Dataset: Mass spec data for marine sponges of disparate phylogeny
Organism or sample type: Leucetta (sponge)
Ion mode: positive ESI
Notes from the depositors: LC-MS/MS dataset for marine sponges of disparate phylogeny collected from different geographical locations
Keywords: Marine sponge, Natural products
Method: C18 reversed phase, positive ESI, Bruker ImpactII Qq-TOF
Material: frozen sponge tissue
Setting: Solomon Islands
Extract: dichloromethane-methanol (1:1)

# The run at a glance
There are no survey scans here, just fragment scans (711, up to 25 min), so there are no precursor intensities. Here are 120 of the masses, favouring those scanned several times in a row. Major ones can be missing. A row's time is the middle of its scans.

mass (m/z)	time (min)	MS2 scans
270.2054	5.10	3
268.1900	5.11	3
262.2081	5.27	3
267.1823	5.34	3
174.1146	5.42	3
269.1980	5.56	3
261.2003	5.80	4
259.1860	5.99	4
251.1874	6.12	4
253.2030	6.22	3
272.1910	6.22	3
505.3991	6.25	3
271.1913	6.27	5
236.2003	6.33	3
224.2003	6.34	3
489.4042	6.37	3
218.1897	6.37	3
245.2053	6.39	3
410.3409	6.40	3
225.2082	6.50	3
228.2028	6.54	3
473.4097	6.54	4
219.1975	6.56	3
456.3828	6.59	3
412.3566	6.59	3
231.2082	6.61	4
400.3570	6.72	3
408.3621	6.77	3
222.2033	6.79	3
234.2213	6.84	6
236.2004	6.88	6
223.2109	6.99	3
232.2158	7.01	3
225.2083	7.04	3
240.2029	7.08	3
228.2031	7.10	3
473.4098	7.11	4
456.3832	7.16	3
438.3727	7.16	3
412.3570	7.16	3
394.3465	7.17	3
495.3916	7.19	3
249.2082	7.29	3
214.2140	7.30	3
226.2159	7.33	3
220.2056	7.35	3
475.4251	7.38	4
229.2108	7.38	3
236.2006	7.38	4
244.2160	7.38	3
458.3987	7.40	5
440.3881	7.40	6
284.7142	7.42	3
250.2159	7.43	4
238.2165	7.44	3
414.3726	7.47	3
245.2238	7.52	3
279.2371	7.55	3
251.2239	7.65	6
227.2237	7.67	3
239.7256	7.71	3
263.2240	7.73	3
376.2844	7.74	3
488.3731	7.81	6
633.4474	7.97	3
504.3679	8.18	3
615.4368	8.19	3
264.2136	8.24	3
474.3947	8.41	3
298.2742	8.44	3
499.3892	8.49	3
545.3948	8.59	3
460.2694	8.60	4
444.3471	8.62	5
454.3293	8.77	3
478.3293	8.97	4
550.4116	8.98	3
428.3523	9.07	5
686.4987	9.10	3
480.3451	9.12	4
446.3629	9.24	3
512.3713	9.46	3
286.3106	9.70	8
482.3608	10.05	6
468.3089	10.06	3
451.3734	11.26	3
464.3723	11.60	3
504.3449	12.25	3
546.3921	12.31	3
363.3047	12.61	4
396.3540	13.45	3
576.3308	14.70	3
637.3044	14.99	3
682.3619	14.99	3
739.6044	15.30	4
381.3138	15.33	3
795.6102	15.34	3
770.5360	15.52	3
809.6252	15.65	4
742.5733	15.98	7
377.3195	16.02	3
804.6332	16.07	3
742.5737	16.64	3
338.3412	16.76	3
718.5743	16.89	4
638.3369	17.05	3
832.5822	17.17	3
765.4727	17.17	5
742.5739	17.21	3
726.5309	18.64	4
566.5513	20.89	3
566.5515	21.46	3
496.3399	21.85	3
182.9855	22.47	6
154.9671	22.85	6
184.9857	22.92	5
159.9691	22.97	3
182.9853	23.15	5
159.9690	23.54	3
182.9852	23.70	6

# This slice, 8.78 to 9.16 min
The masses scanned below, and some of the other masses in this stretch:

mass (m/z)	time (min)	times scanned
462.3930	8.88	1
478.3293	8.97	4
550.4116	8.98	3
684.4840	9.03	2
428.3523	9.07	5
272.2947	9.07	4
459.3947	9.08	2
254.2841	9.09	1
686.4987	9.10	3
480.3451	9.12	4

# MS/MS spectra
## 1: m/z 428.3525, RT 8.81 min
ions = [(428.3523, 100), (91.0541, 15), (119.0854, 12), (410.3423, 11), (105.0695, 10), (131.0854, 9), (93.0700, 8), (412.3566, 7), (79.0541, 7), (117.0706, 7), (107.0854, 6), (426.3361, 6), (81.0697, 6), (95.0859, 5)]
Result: Likely formula C28H45NO2 ([M+H]+, ion C28H46NO2+).
Peak formulas, by exact mass: 79.0541: C6H7+; 81.0697: C6H9+; 91.0541: C7H7+; 93.0700: C7H9+; 95.0859: C7H11+; 105.0695: C8H9+; 107.0854: C8H11+; 117.0706: C9H9+; 119.0854: C9H11+; 410.3423: C28H44NO+ loss of H2O; 428.3523: precursor

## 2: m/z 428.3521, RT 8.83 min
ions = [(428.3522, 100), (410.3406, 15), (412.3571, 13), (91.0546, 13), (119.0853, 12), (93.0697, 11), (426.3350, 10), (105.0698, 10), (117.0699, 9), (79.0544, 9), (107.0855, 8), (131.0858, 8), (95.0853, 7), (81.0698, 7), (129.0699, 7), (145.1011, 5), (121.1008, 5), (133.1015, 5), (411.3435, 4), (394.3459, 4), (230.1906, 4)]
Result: Composition C28H46NO2+; not identified further.
Peak formulas, by exact mass: 79.0544: C6H7+; 81.0698: C6H9+; 91.0546: C7H7+; 93.0697: C7H9+; 95.0853: C7H11+; 105.0698: C8H9+; 107.0855: C8H11+; 117.0699: C9H9+; 119.0853: C9H11+; 129.0699: C10H9+; 230.1906: C16H24N+ loss of C12H22O2; 410.3406: C28H44NO+ loss of H2O; 428.3522: precursor

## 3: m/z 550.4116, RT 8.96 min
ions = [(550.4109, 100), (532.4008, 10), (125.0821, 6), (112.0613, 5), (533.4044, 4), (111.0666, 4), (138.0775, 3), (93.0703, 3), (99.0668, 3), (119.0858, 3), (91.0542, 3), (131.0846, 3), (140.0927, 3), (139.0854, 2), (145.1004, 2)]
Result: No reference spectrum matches. No formula scored well. Mass differences fit H2O to 532.4008. Low-mass fragments fit 119.0858 C9H11+, 93.0703 C7H9+, 91.0542 C7H7+.

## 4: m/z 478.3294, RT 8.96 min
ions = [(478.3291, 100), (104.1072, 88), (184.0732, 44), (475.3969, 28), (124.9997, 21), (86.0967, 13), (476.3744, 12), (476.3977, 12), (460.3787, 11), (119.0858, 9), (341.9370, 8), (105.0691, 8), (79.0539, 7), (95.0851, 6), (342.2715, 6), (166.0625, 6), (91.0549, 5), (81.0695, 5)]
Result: Likely the lipid LPC O-16:2 (C24H48NO6P, [M+H]+).
Peak formulas, by exact mass: 79.0539: C6H7+; 81.0695: C6H9+; 86.0967: C5H12N+; 91.0549: C7H7+; 95.0851: C7H11+; 104.1072: C5H14NO+; 105.0691: C8H9+; 119.0858: C9H11+; 124.9997: C2H6O4P+; 166.0625: C5H13NO3P+; 184.0732: C5H15NO4P+; 478.3291: precursor

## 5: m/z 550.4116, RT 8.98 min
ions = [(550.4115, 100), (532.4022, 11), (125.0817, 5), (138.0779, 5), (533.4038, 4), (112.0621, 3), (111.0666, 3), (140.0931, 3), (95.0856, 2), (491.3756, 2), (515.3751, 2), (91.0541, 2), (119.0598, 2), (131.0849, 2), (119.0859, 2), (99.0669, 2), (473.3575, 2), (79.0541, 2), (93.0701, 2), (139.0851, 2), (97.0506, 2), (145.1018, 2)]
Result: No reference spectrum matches. No formula scored well. Mass differences fit H2O to 532.4022, H2O + NH3 to 515.3751. Low-mass fragments fit 119.0859 C9H11+, 95.0856 C7H11+, 93.0701 C7H9+, 91.0541 C7H7+, 79.0541 C6H7+.

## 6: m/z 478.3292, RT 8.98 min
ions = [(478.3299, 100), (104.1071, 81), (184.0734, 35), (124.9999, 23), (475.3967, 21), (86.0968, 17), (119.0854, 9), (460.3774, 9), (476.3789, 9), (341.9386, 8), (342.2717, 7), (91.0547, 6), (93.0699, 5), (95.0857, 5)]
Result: Likely the lipid LPC O-16:2 (C24H48NO6P, [M+H]+).
Peak formulas, by exact mass: 86.0968: C5H12N+; 91.0547: C7H7+; 93.0699: C7H9+; 95.0857: C7H11+; 104.1071: C5H14NO+; 119.0854: C9H11+; 124.9999: C2H6O4P+; 184.0734: C5H15NO4P+; 478.3299: precursor

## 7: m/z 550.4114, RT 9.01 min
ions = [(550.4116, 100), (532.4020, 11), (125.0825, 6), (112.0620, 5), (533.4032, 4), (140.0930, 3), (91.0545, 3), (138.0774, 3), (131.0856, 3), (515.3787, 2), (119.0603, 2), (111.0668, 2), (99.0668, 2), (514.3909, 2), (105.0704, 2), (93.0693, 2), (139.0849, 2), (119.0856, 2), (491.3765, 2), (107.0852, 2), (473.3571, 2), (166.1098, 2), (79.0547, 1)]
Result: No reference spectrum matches. No formula scored well. Mass differences fit H2O to 532.4020, 2 H2O to 514.3909. Low-mass fragments fit 119.0856 C9H11+, 107.0852 C8H11+, 105.0704 C8H9+, 91.0545 C7H7+, 79.0547 C6H7+.

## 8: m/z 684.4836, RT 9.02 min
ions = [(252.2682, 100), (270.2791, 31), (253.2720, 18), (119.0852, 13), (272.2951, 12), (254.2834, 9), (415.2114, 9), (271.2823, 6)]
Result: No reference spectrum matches. Tentative formulas, best first: C41H66NO7+, score 0.22; C34H71NO10P+, score 0.11. Low-mass fragments fit 119.0852 C9H11+.

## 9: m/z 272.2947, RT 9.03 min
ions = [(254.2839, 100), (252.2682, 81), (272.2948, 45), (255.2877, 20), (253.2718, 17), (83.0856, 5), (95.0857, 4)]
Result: Composition C17H38NO+; not identified further.

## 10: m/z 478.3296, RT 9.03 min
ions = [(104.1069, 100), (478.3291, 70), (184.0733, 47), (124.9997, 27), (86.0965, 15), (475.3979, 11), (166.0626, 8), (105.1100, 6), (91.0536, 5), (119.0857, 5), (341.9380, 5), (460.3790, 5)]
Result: Likely the lipid LPC O-16:2 (C24H48NO6P, [M+H]+).
Peak formulas, by exact mass: 86.0965: C5H12N+; 91.0536: C7H7+; 104.1069: C5H14NO+; 119.0857: C9H11+; 124.9997: C2H6O4P+; 166.0626: C5H13NO3P+; 184.0733: C5H15NO4P+; 478.3291: precursor

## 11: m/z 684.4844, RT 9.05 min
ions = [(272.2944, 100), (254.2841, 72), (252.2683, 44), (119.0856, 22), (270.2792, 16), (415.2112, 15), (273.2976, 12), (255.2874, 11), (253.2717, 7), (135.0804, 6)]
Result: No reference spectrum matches. Tentative formulas, best first: C41H66NO7+, score 0.22; C34H71NO10P+, score 0.09. Low-mass fragments fit 119.0856 C9H11+.

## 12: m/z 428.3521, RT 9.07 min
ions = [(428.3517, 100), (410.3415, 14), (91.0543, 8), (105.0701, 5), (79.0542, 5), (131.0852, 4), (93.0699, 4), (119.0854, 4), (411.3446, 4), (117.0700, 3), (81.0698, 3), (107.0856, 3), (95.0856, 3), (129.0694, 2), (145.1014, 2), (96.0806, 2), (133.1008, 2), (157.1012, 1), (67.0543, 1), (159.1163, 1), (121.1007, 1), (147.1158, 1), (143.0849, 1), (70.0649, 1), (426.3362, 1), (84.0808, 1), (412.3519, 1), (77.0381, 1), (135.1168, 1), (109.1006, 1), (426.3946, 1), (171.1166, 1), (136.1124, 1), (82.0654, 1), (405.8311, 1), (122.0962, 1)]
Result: Likely formula C28H45NO2 ([M+H]+, ion C28H46NO2+).
Peak formulas, by exact mass: 67.0543: C5H7+; 70.0649: C4H8N+; 77.0381: C6H5+; 79.0542: C6H7+; 81.0698: C6H9+; 82.0654: C5H8N+; 84.0808: C5H10N+; 91.0543: C7H7+; 93.0699: C7H9+; 95.0856: C7H11+; 96.0806: C6H10N+; 105.0701: C8H9+; 107.0856: C8H11+; 109.1006: C8H13+; 117.0700: C9H9+; 119.0854: C9H11+; 122.0962: C8H12N+; 129.0694: C10H9+; 135.1168: C10H15+; 136.1124: C9H14N+; 143.0849: C11H11+; 147.1158: C11H15+; 157.1012: C12H13+; 159.1163: C12H15+; 171.1166: C13H15+; 410.3415: C28H44NO+ loss of H2O; 428.3517: precursor

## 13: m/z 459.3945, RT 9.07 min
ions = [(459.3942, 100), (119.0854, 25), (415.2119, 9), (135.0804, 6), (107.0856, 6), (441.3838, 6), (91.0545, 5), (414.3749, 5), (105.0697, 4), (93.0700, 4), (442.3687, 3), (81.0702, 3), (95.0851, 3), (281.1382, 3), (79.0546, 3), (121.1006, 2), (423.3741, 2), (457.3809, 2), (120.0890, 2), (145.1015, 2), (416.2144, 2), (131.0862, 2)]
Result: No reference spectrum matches. No formula scored well. Mass differences fit NH3 to 442.3687, H2O to 441.3838, CH3NO to 414.3749. Low-mass fragments fit 119.0854 C9H11+, 107.0856 C8H11+, 105.0697 C8H9+, 95.0851 C7H11+, 93.0700 C7H9+, 91.0545 C7H7+, 81.0702 C6H9+, 79.0546 C6H7+.

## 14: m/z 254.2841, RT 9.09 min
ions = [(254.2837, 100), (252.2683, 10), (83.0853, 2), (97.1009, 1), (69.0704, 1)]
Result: Composition C17H36N+; not identified further.

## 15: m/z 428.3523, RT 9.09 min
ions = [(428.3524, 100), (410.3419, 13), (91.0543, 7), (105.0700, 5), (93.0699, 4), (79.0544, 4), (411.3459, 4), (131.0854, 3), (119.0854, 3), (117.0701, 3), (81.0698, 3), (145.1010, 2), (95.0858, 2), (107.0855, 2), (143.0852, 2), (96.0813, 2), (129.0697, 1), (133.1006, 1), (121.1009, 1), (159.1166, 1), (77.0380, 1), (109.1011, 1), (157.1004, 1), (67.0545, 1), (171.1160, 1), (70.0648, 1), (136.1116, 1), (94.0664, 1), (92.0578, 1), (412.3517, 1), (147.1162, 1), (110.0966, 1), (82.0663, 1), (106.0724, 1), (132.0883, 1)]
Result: Likely formula C28H45NO2 ([M+H]+, ion C28H46NO2+).
Peak formulas, by exact mass: 67.0545: C5H7+; 70.0648: C4H8N+; 77.0380: C6H5+; 79.0544: C6H7+; 81.0698: C6H9+; 82.0663: C5H8N+; 91.0543: C7H7+; 93.0699: C7H9+; 95.0858: C7H11+; 96.0813: C6H10N+; 105.0700: C8H9+; 107.0855: C8H11+; 109.1011: C8H13+; 110.0966: C7H12N+; 117.0701: C9H9+; 119.0854: C9H11+; 129.0697: C10H9+; 136.1116: C9H14N+; 143.0852: C11H11+; 147.1162: C11H15+; 157.1004: C12H13+; 159.1166: C12H15+; 171.1160: C13H15+; 410.3419: C28H44NO+ loss of H2O; 428.3524: precursor

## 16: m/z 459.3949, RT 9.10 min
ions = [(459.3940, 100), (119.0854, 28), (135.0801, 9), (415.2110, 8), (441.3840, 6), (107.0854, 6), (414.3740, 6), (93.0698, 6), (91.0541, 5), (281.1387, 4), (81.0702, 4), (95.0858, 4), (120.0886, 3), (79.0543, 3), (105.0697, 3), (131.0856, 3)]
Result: Ion C29H51N2O2+; neutral C29H50N2O2, RDBE 6; structure open.
Peak formulas, by exact mass: 79.0543: C6H7+; 81.0702: C6H9+; 91.0541: C7H7+; 93.0698: C7H9+; 95.0858: C7H11+; 105.0697: C8H9+; 107.0854: C8H11+; 119.0854: C9H11+; 135.0801: C9H11O+; 414.3740: C28H48NO+ loss of CH3NO; 441.3840: C29H49N2O+ loss of H2O; 459.3940: precursor

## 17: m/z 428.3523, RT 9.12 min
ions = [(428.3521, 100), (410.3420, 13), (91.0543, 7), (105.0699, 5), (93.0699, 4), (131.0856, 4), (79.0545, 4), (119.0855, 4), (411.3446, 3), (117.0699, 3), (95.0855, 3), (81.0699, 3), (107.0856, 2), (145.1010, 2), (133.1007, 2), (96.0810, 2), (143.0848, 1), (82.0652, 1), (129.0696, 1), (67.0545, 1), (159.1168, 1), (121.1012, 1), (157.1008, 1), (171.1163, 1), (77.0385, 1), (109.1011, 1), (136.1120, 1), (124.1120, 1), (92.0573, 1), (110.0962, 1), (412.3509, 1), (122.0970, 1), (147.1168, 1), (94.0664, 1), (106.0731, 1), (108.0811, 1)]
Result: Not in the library, but it fragments like Tomatidine (CC1CCC2(NC1)OC1CC3C4CCC5CC(O)CCC5(C)C4CCC3(C)C1C2C) offset by +12.0000 = +C. Formula C28H45NO2, [M+H]+. The formula is firmer than the structure.
Peak formulas, by exact mass: 67.0545: C5H7+; 77.0385: C6H5+; 79.0545: C6H7+; 81.0699: C6H9+; 82.0652: C5H8N+; 91.0543: C7H7+; 93.0699: C7H9+; 94.0664: C6H8N+; 95.0855: C7H11+; 96.0810: C6H10N+; 105.0699: C8H9+; 107.0856: C8H11+; 108.0811: C7H10N+; 109.1011: C8H13+; 110.0962: C7H12N+; 117.0699: C9H9+; 119.0855: C9H11+; 122.0970: C8H12N+; 124.1120: C8H14N+; 129.0696: C10H9+; 136.1120: C9H14N+; 143.0848: C11H11+; 147.1168: C11H15+; 157.1008: C12H13+; 159.1168: C12H15+; 171.1163: C13H15+; 428.3521: precursor

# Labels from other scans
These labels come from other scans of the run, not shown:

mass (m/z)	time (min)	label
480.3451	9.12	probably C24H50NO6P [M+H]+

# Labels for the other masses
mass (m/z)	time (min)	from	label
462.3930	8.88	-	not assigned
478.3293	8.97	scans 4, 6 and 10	likely LPC O-16:2, C24H48NO6P [M+H]+
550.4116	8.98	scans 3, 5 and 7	not assigned
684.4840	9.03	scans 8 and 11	not assigned
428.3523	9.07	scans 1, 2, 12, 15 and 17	probably C28H45NO2 [M+H]+
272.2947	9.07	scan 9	probably C17H38NO+
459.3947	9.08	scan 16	C29H51N2O2+
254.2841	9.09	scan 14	probably C17H36N+
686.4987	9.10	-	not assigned